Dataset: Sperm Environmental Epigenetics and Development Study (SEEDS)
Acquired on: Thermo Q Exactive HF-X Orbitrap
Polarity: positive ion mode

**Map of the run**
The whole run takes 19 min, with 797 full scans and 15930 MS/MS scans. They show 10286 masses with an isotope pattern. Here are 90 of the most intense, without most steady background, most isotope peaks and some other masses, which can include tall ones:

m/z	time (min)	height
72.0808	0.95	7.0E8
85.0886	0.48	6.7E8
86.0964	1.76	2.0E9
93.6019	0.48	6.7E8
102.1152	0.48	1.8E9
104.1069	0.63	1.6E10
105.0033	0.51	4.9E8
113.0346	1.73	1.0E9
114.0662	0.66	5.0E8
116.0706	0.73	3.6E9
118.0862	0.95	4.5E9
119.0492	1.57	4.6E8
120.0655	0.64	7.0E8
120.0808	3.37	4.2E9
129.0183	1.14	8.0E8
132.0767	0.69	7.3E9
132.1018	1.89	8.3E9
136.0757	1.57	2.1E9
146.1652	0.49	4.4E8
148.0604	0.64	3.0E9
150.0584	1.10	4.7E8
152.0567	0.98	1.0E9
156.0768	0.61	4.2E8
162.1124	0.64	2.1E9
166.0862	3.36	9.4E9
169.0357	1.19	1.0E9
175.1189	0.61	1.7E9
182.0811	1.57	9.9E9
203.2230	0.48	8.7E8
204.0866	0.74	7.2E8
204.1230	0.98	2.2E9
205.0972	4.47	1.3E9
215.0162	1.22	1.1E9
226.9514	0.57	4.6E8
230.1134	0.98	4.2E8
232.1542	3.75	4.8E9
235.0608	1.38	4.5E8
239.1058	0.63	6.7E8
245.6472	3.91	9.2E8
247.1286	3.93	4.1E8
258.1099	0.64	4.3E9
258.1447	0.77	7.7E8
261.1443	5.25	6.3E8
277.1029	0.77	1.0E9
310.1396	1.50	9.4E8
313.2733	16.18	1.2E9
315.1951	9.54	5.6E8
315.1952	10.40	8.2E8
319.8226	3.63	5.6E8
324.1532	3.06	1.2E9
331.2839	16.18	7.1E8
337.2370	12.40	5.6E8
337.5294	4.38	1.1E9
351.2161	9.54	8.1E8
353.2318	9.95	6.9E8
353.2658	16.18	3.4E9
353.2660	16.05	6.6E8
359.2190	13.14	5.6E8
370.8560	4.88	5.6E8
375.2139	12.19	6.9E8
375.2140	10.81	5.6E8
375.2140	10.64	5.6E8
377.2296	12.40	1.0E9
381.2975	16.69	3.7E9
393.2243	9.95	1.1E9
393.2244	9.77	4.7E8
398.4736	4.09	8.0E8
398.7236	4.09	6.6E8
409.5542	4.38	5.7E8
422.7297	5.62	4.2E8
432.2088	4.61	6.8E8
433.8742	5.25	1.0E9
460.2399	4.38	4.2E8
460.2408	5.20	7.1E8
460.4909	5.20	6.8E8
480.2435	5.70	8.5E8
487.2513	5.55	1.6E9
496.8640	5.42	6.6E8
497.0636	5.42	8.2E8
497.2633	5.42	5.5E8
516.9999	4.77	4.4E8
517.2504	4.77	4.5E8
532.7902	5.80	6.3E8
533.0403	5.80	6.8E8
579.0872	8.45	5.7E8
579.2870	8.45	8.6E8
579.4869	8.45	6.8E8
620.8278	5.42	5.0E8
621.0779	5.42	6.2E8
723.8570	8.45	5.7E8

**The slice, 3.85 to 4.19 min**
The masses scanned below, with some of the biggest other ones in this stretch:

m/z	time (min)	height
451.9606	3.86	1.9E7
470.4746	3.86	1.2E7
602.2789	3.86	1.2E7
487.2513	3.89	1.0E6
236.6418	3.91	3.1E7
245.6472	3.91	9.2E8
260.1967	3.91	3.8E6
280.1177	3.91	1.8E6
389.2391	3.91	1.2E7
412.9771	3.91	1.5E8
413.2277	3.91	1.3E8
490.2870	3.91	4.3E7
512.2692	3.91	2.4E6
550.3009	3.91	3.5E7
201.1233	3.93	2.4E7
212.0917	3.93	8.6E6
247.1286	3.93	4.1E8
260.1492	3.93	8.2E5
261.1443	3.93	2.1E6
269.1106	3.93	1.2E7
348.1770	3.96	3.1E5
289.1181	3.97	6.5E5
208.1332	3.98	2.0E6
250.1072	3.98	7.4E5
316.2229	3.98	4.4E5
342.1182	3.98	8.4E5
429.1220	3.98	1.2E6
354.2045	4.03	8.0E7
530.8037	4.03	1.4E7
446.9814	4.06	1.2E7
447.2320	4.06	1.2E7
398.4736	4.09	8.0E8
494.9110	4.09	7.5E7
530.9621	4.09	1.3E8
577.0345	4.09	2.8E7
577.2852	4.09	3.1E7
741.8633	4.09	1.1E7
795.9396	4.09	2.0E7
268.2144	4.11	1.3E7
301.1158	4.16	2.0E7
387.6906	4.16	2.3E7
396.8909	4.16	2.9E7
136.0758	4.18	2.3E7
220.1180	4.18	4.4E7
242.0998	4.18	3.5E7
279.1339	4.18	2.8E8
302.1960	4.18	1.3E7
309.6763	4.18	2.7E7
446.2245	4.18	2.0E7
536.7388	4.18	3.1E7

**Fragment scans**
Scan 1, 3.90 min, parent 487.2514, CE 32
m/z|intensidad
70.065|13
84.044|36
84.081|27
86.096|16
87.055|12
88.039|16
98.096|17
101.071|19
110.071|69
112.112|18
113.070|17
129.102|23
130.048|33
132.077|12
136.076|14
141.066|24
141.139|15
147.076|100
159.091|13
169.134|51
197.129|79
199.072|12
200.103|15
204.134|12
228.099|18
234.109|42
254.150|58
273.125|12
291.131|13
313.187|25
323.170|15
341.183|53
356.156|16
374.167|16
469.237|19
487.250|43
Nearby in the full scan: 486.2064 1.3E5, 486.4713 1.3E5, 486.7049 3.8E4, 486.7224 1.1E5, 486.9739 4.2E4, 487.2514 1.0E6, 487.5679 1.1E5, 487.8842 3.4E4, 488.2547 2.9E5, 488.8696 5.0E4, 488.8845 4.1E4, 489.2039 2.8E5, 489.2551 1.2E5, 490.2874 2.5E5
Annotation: Best ion formula, uncertain: C20H35N6O8+. This spectrum alone may not be enough to confirm it. Estimated probability 0.73.
Possible structures for C20H34N6O8 [M+H]+ (probability): CC(NC(=O)C(N)CC(=O)O)C(=O)NCC(=O)N1CCCC1C(=O)NC(CCCCN)C(=O)O (in silico): 0.13 | none of these: 0.87
Peaks: 487.250 = C20H35N6O8+ precursor | 374.167 = C14H24N5O7+ | 356.156 = C14H22N5O6+ | 341.183 = C15H25N4O5+ | 323.170 = C14H27O8+ | 254.150 = C12H20N3O3+ | 234.109 = C8H16N3O5+ | 228.099 = C9H14N3O4+ | 204.134 = C8H18N3O3+ | 200.103 = C8H14N3O3+ | 199.072 = C8H11N2O4+ | 197.129 = C10H17N2O2+ | 169.134 = C9H17N2O+ | 159.091 = C10H11N2+ | 147.076 = C5H11N2O3+ | 141.139 = C8H17N2+ | 141.066 = C6H9N2O2+ | 136.076 = C8H10NO+ | 132.077 = C4H10N3O2+ | 129.102 = C6H13N2O+ | 113.070 = C5H9N2O+ | 112.112 = C7H14N+ | 110.071 = C5H8N3+ | 101.071 = C4H9N2O+ | 98.096 = C6H12N+ | 88.039 = C3H6NO2+ | 87.055 = C3H7N2O+ | 86.096 = C5H12N+ | 84.081 = C5H10N+ | 84.044 = C4H6NO+ | 70.065 = C4H8N+

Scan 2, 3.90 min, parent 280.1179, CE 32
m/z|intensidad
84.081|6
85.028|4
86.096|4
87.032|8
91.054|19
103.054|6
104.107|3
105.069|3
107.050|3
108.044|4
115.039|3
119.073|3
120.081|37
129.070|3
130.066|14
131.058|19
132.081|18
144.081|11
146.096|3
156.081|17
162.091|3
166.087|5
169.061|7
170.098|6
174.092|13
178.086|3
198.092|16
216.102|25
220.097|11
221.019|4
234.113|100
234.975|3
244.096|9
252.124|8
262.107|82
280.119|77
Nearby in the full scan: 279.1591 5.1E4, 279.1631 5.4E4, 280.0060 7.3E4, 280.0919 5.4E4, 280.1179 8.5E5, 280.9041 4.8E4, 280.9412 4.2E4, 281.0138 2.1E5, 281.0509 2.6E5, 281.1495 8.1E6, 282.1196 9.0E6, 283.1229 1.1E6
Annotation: The ion is C14H18NO5+. Estimated probability 0.99. Likely class: Carboxylic acids and derivatives.
Peaks: 280.119 = C14H18NO5+ precursor | 262.107 = C14H16NO4+ (H2O lost) | 252.124 = C13H18NO4+ (CO lost) | 244.096 = C14H14NO3+ (2 H2O lost) | 234.113 = C13H16NO3+ (CH2O2 lost) | 220.097 = C12H14NO3+ (C2H4O2 lost) | 216.102 = C13H14NO2+ (CH2O2 + H2O lost) | 198.092 = C13H12NO+ | 174.092 = C11H12NO+ | 166.087 = C9H12NO2+ | 156.081 = C11H10N+ | 144.081 = C10H10N+ | 132.081 = C9H10N+ | 130.066 = C9H8N+ | 120.081 = C8H10N+ | 103.054 = C8H7+ | 91.054 = C7H7+ | 84.081 = C5H10N+

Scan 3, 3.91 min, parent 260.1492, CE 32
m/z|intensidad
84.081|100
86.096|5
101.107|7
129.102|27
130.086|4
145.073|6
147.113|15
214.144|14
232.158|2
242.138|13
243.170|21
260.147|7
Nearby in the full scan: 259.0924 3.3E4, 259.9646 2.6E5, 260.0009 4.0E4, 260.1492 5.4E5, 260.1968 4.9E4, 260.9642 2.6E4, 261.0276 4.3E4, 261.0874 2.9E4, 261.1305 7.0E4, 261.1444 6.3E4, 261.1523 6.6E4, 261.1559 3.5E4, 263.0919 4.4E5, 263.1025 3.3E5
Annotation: Ion C12H22NO5+, likely [M+H]+ of C12H21NO5; structure open. Estimated probability 0.92. Likely class: Carboxylic acids and derivatives.
Peaks: 260.147 = C12H22NO5+ precursor | 242.138 = C12H20NO4+ (H2O lost) | 214.144 = C11H20NO3+ (CH2O2 lost) | 86.096 = C5H12N+ | 84.081 = C5H10N+

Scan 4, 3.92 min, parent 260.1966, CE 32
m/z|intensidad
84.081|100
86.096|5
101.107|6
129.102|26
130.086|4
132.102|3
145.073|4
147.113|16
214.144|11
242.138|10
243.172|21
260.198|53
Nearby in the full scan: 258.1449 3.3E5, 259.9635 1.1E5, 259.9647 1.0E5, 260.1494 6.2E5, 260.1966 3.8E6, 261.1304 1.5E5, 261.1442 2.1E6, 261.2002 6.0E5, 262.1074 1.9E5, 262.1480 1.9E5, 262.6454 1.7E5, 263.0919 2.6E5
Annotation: The ion is C12H26N3O3+. Estimated probability 1.00. Likely class: Carboxylic acids and derivatives.
Peaks: 260.198 = C12H26N3O3+ precursor | 214.144 = C11H20NO3+ (CH6N2 lost) | 147.113 = C6H15N2O2+ | 130.086 = C6H12NO2+ | 129.102 = C6H13N2O+ | 101.107 = C5H13N2+ | 86.096 = C5H12N+ | 84.081 = C5H10N+

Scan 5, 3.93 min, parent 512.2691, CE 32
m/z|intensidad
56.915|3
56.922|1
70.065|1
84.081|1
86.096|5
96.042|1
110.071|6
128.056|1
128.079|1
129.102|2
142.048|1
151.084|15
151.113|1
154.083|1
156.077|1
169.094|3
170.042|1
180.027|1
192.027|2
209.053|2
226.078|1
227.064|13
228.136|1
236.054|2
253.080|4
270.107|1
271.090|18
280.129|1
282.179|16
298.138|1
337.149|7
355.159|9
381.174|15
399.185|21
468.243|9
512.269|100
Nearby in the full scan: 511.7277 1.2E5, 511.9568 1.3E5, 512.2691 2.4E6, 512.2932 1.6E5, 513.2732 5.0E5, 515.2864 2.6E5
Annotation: Ion C21H39N5NaO8+, likely [M+Na]+ of C21H39N5O8; structure open. Estimated probability 0.99.
Peaks: 512.269 = C21H39N5NaO8+ precursor | 468.243 = C19H35N5NaO7+ (C2H4O lost) | 399.185 = C15H28N4NaO7+ | 381.174 = C15H26N4NaO6+ | 355.159 = C13H24N4NaO6+ | 337.149 = C13H22N4NaO5+ | 282.179 = C12H25N3NaO3+ | 280.129 = C13H18N3O4+ | 271.090 = C9H16N2NaO6+ | 270.107 = C9H17N3NaO5+ | 253.080 = C9H14N2NaO5+ | 228.136 = C13H19NNaO+ | 227.064 = C7H12N2NaO5+ | 209.053 = C7H10N2NaO4+ | 169.094 = C6H14N2NaO2+ | 151.084 = C6H12N2NaO+ | 142.048 = C4H9NNaO3+ | 129.102 = C6H13N2O+ | 110.071 = C5H8N3+ | 86.096 = C5H12N+ | 84.081 = C5H10N+ | 70.065 = C4H8N+

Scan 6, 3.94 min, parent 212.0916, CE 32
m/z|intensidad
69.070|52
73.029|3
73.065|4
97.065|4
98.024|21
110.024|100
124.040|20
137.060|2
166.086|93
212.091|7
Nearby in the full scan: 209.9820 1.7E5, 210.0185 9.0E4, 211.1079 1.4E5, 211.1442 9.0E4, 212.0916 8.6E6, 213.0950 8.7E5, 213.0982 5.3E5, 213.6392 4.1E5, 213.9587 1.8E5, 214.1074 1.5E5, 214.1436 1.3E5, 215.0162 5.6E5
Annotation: The ion is C10H14NO4+. Estimated probability 1.00. Likely class: Carboxylic acids and derivatives.
Peaks: 212.091 = C10H14NO4+ precursor | 166.086 = C9H12NO2+ (CH2O2 lost) | 124.040 = C6H6NO2+ (C4H8O2 lost) | 110.024 = C5H4NO2+ | 98.024 = C4H4NO2+ | 73.065 = C4H9O+ | 69.070 = C5H9+

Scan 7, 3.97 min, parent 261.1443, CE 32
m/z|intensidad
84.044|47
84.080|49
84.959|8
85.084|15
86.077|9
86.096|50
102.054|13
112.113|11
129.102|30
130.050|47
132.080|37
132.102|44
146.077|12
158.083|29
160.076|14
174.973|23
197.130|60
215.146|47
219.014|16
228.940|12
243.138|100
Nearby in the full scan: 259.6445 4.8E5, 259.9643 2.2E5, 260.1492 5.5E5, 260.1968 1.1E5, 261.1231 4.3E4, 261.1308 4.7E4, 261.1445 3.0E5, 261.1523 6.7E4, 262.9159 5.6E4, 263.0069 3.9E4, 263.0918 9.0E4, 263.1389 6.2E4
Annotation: The ion is C11H21N2O5+. Estimated probability 0.94. Likely class: Carboxylic acids and derivatives.
Possible structures for C11H20N2O5 [M+H]+ (probability): gamma-Glutamylleucine, CC(C)CC(NC(=O)CCC(N)C(=O)O)C(=O)O: 0.22 | gamma-Glu-Ile, CCC(C)C(NC(=O)CCC(N)C(=O)O)C(=O)O: 0.11 | Glu-Leu, CC(C)CC(NC(=O)C(N)CCC(=O)O)C(=O)O: 0.08 | none of these: 0.59
Peaks: 160.076 = C10H10NO+ | 158.083 = C10H10N2+• | 132.102 = C6H14NO2+ | 132.080 = C9H10N+ | 130.050 = C5H8NO3+ | 129.102 = C6H13N2O+ | 112.113 = C7H14N+ | 102.054 = C4H8NO2+ | 86.096 = C5H12N+ | 84.080 = C5H10N+ | 84.044 = C4H6NO+

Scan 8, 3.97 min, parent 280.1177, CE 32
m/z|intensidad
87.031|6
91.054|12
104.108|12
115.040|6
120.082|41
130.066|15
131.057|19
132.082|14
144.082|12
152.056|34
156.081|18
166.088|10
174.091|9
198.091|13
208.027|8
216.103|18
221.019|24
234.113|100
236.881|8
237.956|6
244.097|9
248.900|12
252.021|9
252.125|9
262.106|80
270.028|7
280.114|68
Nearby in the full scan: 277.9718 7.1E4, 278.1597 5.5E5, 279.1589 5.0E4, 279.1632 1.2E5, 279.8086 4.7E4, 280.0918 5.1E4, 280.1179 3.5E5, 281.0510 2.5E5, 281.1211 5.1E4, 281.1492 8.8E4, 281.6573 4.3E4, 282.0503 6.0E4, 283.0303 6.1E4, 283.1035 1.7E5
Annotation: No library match. No formula scored well. Mass differences fit CH2O2 to 234.113. Low-mass fragments fit 156.081 C11H10N+, 91.054 C7H7+.

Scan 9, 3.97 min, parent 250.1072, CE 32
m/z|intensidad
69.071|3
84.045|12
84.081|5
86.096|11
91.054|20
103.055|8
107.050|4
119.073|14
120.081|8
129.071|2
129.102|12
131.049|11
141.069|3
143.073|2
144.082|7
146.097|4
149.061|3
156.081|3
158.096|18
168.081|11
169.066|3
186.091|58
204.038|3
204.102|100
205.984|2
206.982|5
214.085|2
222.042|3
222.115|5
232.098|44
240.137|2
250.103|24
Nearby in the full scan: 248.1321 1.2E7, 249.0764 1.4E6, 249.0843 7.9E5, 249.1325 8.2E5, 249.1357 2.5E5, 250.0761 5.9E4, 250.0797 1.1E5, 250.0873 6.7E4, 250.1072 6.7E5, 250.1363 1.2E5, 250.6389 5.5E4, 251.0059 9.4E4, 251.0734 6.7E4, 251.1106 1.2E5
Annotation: The ion is C13H16NO4+. Estimated probability 1.00. Likely class: Carboxylic acids and derivatives.
Possible structures for C13H15NO4 [M+H]+ (probability): 2-[(2-oxooxolan-3-yl)amino]-3-phenylpropanoic acid, O=C(O)C(Cc1ccccc1)NC1CCOC1=O: 0.08 | 2-(4-hydroxy-2-oxopyrrolidin-1-yl)-3-phenylpropanoic acid, O=C(O)C(Cc1ccccc1)N1CC(O)CC1=O: 0.03 | none of these: 0.89
Peaks: 204.102 = C12H14NO2+ (CH2O2 lost) | 186.091 = C12H12NO+ (CH2O2 + H2O lost) | 168.081 = C12H10N+ | 158.096 = C11H12N+ (C2H4O4 lost) | 146.097 = C10H12N+ | 144.082 = C10H10N+ | 131.049 = C9H7O+ | 120.081 = C8H10N+ | 119.073 = C8H9N+• | 107.050 = C7H7O+ | 103.055 = C8H7+ | 91.054 = C7H7+ | 86.096 = C5H12N+ | 84.081 = C5H10N+ | 84.045 = C4H6NO+

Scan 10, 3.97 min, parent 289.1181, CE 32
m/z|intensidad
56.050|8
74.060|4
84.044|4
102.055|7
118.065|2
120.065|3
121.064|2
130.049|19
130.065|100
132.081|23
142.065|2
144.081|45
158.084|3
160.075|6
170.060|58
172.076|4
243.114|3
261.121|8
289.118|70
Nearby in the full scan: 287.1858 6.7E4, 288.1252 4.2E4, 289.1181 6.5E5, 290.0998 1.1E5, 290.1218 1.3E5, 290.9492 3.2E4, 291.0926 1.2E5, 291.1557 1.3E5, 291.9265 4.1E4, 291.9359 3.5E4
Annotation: Best ion formula, uncertain: C15H17N2O4+. Estimated probability 0.81.
Peaks: 289.118 = C15H17N2O4+ precursor | 170.060 = C11H8NO+ | 160.075 = C10H10NO+ | 144.081 = C10H10N+ | 132.081 = C9H10N+ | 130.065 = C9H8N+ | 102.055 = C4H8NO2+ | 56.050 = C3H6N+

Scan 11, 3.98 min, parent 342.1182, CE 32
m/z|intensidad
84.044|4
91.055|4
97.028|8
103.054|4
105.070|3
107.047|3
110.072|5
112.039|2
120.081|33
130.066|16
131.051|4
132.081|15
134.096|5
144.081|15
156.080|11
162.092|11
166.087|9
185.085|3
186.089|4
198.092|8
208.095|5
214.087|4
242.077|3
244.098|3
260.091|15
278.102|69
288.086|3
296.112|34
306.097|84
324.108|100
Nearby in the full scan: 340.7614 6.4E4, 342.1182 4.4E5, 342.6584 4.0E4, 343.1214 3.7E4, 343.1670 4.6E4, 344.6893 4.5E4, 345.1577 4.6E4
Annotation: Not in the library, but it fragments like a known compound (O=CC(NC(Cc1ccccc1)C(=O)O)C(O)C(O)C(O)CO) offset by +13.9793 = +O -H2. (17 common, 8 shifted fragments) So [M+H]+ of C15H19NO8. Probably CH2 oxidized to a carbonyl; the site is not known. The link is tentative.
Peaks: 324.108 = C15H18NO7+ (H2O lost) | 306.097 = C15H16NO6+ (2 H2O lost) | 288.086 = C15H14NO5+ (3 H2O lost) | 278.102 = C14H16NO5+ (CH2O2 + H2O lost) | 260.091 = C14H14NO4+ | 214.087 = C13H12NO2+ | 198.092 = C13H12NO+ | 162.092 = C10H12NO+ | 144.081 = C10H10N+ | 132.081 = C9H10N+ | 130.066 = C9H8N+ | 120.081 = C8H10N+ | 105.070 = C8H9+ | 103.054 = C8H7+ | 97.028 = C5H5O2+ | 91.055 = C7H7+

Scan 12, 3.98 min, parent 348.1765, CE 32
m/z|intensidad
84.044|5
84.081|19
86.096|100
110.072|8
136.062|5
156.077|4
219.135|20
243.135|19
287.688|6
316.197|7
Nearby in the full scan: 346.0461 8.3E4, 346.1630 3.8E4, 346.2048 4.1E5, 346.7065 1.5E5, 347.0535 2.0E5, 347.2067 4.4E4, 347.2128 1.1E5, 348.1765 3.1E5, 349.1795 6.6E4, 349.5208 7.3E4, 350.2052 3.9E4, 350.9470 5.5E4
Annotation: Ion C14H26N3O7+, likely [M+H]+ of C14H25N3O7; structure open. Estimated probability 0.99. Likely class: Carboxylic acids and derivatives.
Possible structures for C14H25N3O7 [M+H]+ (probability): CC(C)CC(NC(=O)CCC(N)C(=O)O)C(=O)NC(CO)C(=O)O: 0.14 | none of these: 0.86
Peaks: 243.135 = C11H19N2O4+ | 219.135 = C9H19N2O4+ | 156.077 = C6H10N3O2+ | 110.072 = C5H8N3+ | 86.096 = C5H12N+ | 84.081 = C5H10N+ | 84.044 = C4H6NO+

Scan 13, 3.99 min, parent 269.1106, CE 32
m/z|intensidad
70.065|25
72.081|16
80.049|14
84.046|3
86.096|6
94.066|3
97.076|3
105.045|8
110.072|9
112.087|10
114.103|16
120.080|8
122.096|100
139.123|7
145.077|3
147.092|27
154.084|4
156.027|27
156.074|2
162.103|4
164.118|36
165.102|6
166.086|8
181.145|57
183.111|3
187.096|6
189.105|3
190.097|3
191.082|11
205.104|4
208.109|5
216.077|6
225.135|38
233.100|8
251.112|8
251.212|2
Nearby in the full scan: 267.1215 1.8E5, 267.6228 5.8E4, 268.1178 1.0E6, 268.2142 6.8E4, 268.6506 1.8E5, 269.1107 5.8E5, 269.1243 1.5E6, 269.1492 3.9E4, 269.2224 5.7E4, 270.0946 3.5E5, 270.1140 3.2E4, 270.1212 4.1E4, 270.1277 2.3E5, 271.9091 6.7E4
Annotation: The ion is C10H18N2NaO5+. Estimated probability 0.91. Likely class: Carboxylic acids and derivatives. This scan alone may not settle the call. The spectrum may be mixed.
Possible structures for C10H18N2O5 [M+Na]+ (probability): Ile-Asp, CCC(C)C(N)C(=O)NC(CC(=O)O)C(=O)O: 0.11 | Leu-Asp, CC(C)CC(N)C(=O)NC(CC(=O)O)C(=O)O: 0.03 | aspartylleucine, CC(C)CC(NC(=O)C(N)CC(=O)O)C(=O)O: 0.03 | none of these: 0.83
Peaks: 191.082 = C10H11N2O2+ | 187.096 = C9H15O4+ (CH3N2NaO lost) | 166.086 = C9H12NO2+ | 165.102 = C9H13N2O+ | 156.027 = C4H7NNaO4+ | 154.084 = C6H13NNaO2+ | 147.092 = C9H11N2+ | 139.123 = C8H15N2+ | 122.096 = C8H12N+ | 120.080 = C8H10N+ | 105.045 = C6H5N2+ | 86.096 = C5H12N+ | 80.049 = C5H6N+ | 72.081 = C4H10N+ | 70.065 = C4H8N+

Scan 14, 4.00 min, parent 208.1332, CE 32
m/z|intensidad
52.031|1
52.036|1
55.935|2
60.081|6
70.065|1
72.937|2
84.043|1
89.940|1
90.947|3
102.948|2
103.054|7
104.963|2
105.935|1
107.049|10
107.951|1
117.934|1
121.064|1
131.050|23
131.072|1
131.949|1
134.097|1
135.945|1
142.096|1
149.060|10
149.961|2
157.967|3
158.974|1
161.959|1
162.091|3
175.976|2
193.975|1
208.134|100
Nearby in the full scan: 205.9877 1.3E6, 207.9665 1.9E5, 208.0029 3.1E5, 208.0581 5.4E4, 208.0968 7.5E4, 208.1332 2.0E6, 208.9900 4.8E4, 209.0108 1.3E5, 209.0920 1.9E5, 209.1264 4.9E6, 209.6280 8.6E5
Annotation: The ion is C12H18NO2+. Estimated probability 1.00.
Possible structures for C12H17NO2 [M+H]+ (probability): Phenylalanine betaine, C[N+](C)(C)C(Cc1ccccc1)C(=O)[O-]: 0.13 | none of these: 0.87
Peaks: 208.134 = C12H18NO2+ precursor | 162.091 = C10H12NO+ (C2H6O lost) | 149.060 = C9H9O2+ (C3H9N lost) | 134.097 = C9H12N+ (C3H6O2 lost) | 131.050 = C9H7O+ | 121.064 = C8H9O+ (C4H9NO lost) | 107.049 = C7H7O+ | 103.054 = C8H7+ | 70.065 = C4H8N+ | 60.081 = C3H10N+

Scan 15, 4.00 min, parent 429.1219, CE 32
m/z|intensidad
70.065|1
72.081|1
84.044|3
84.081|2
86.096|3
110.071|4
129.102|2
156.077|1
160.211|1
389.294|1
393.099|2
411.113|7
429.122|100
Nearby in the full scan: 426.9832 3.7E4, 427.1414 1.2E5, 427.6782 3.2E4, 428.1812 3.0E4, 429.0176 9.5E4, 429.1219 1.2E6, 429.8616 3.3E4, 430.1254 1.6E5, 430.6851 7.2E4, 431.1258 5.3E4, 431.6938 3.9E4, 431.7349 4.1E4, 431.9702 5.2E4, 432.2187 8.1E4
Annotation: Level 4: C18H15F2N8O3+.
Peaks: 429.122 = C18H15F2N8O3+ precursor | 411.113 = C18H13F2N8O2+ (H2O lost) | 393.099 = C18H12FN7O3+• | 84.081 = C5H10N+ | 84.044 = C4H6NO+ | 72.081 = C4H10N+ | 70.065 = C4H8N+

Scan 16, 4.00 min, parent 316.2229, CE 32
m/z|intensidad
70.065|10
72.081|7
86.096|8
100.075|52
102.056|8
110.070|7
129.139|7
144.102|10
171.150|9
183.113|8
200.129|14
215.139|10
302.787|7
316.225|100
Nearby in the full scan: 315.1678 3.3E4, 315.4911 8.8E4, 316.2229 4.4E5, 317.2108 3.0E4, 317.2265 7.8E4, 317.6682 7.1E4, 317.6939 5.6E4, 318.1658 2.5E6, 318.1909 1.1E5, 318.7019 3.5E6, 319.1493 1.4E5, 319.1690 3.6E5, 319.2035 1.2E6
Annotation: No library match. Candidate ion formulas, none certain: C15H30N3O4+ 0.86. If right, neutral C15H29N3O4, [M+H]+. Assuming C15H30N3O4+: peaks explained: 215.139 C10H19N2O3+, 183.113 C9H15N2O2+, 171.150 C9H19N2O+, 144.102 C7H14NO2+, 129.139 C7H17N2+, 110.070 C5H8N3+, 102.056 C4H8NO2+, 100.075 C5H10NO+, 86.096 C5H12N+, 72.081 C4H10N+, 70.065 C4H8N+.

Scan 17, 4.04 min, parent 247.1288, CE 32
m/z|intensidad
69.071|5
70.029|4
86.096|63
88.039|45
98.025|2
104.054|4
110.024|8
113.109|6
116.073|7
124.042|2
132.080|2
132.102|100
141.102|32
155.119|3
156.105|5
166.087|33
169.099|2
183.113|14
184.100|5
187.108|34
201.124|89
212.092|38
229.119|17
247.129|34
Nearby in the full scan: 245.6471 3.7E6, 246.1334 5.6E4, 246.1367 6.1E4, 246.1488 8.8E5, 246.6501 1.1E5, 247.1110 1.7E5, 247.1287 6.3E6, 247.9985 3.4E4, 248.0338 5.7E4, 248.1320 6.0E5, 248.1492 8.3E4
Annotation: Level 2: aspartylleucine | C10H18N2O5 | [M+H]+ | CC(C)CC(NC(=O)C(N)CC(=O)O)C(=O)O Isomers are not excluded. Compound class: Organic acids and derivatives / Carboxylic acids and derivatives.
Peaks: 247.129 = C10H19N2O5+ precursor | 229.119 = C10H17N2O4+ (H2O lost) | 212.092 = C10H14NO4+ (H2O + NH3 lost) | 201.124 = C9H17N2O3+ (CH2O2 lost) | 187.108 = C8H15N2O3+ (C2H4O2 lost) | 183.113 = C9H15N2O2+ (CH2O2 + H2O lost) | 166.087 = C9H12NO2+ | 141.102 = C7H13N2O+ | 132.102 = C6H14NO2+ | 110.024 = C5H4NO2+ | 88.039 = C3H6NO2+ | 86.096 = C5H12N+ | 70.029 = C3H4NO+

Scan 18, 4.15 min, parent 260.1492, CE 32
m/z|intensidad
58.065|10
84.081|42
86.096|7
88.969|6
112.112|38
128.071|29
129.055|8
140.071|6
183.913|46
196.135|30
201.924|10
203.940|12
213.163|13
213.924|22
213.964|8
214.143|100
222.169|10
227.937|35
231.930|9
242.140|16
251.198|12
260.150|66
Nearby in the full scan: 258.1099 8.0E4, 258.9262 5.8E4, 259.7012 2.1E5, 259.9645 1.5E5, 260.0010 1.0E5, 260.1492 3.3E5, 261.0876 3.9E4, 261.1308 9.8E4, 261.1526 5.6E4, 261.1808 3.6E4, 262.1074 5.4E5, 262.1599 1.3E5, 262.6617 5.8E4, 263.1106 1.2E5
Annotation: Ion C12H22NO5+, likely [M+H]+ of C12H21NO5; structure open. Estimated probability 0.90. Likely class: Carboxylic acids and derivatives. The spectrum may be mixed.
Peaks: 260.150 = C12H22NO5+ precursor | 214.143 = C11H20NO3+ (CH2O2 lost) | 140.071 = C7H10NO2+ | 129.055 = C6H9O3+ | 128.071 = C6H10NO2+ | 112.112 = C7H14N+ | 86.096 = C5H12N+ | 84.081 = C5H10N+ | 58.065 = C3H8N+

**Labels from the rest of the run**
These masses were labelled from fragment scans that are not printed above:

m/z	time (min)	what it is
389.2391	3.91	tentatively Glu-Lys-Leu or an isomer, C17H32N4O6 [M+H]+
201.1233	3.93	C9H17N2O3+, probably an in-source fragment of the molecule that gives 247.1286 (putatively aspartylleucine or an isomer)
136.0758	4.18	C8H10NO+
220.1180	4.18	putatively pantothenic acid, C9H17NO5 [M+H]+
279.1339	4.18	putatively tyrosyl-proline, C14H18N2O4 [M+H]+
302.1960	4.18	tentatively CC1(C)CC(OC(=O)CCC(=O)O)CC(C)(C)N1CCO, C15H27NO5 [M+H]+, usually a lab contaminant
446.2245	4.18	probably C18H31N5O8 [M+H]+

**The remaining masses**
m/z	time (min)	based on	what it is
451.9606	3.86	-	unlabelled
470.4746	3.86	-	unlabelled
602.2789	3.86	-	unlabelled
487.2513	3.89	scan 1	tentatively C20H35N6O8+
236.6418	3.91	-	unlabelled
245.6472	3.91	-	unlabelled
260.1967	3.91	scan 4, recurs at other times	C12H26N3O3+ (perhaps background, or a peak's tail)
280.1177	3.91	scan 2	C14H18NO5+
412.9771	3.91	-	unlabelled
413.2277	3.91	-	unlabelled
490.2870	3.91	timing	probably [M+H]+ of the molecule that gives 512.2692 (C21H39N5O8)
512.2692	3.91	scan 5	probably C21H39N5O8 [M+Na]+
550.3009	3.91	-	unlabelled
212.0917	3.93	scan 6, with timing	C10H14NO4+, probably an in-source fragment of the molecule that gives 247.1286 (putatively aspartylleucine or an isomer)
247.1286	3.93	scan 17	putatively aspartylleucine or an isomer, C10H18N2O5 [M+H]+
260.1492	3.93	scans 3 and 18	probably C12H21NO5 [M+H]+
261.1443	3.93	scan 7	C11H21N2O5+
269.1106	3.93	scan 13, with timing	probably [M+Na]+ of the molecule that gives 247.1286 (putatively aspartylleucine or an isomer)
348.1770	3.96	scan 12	probably C14H25N3O7 [M+H]+
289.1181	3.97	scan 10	tentatively C15H17N2O4+
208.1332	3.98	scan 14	C12H18NO2+
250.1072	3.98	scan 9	C13H16NO4+
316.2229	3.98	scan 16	unlabelled
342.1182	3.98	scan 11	probably C15H19NO8 [M+H]+
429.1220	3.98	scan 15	C18H15F2N8O3+
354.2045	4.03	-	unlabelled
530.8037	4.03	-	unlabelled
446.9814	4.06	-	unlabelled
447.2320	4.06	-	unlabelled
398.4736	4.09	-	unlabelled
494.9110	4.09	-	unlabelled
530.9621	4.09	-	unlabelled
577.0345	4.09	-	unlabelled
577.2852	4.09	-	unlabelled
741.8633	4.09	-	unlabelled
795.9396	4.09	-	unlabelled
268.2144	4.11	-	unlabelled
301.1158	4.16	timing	probably [M+Na]+ of the molecule that gives 279.1339 (putatively tyrosyl-proline)
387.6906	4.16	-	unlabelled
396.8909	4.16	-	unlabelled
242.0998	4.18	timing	probably [M+Na]+ of the molecule that gives 220.1180 (putatively pantothenic acid)
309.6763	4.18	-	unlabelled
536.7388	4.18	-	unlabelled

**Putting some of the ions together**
- At 3.91 min, 2 masses probably come from one molecule, C21H39N5O8: 512.2692 [M+Na]+ and 490.2870 [M+H]+.
- At 3.93 min, 4 masses probably come from one molecule, putatively aspartylleucine or an isomer (C10H18N2O5): 247.1286 [M+H]+, 269.1106 [M+Na]+, 201.1233 fragment and 212.0917 fragment.
- At 4.18 min, 2 masses probably come from one molecule, putatively tyrosyl-proline (C14H18N2O4): 279.1339 [M+H]+ and 301.1158 [M+Na]+.
- At 4.18 min, 2 masses probably come from one molecule, putatively pantothenic acid (C9H17NO5): 220.1180 [M+H]+ and 242.0998 [M+Na]+.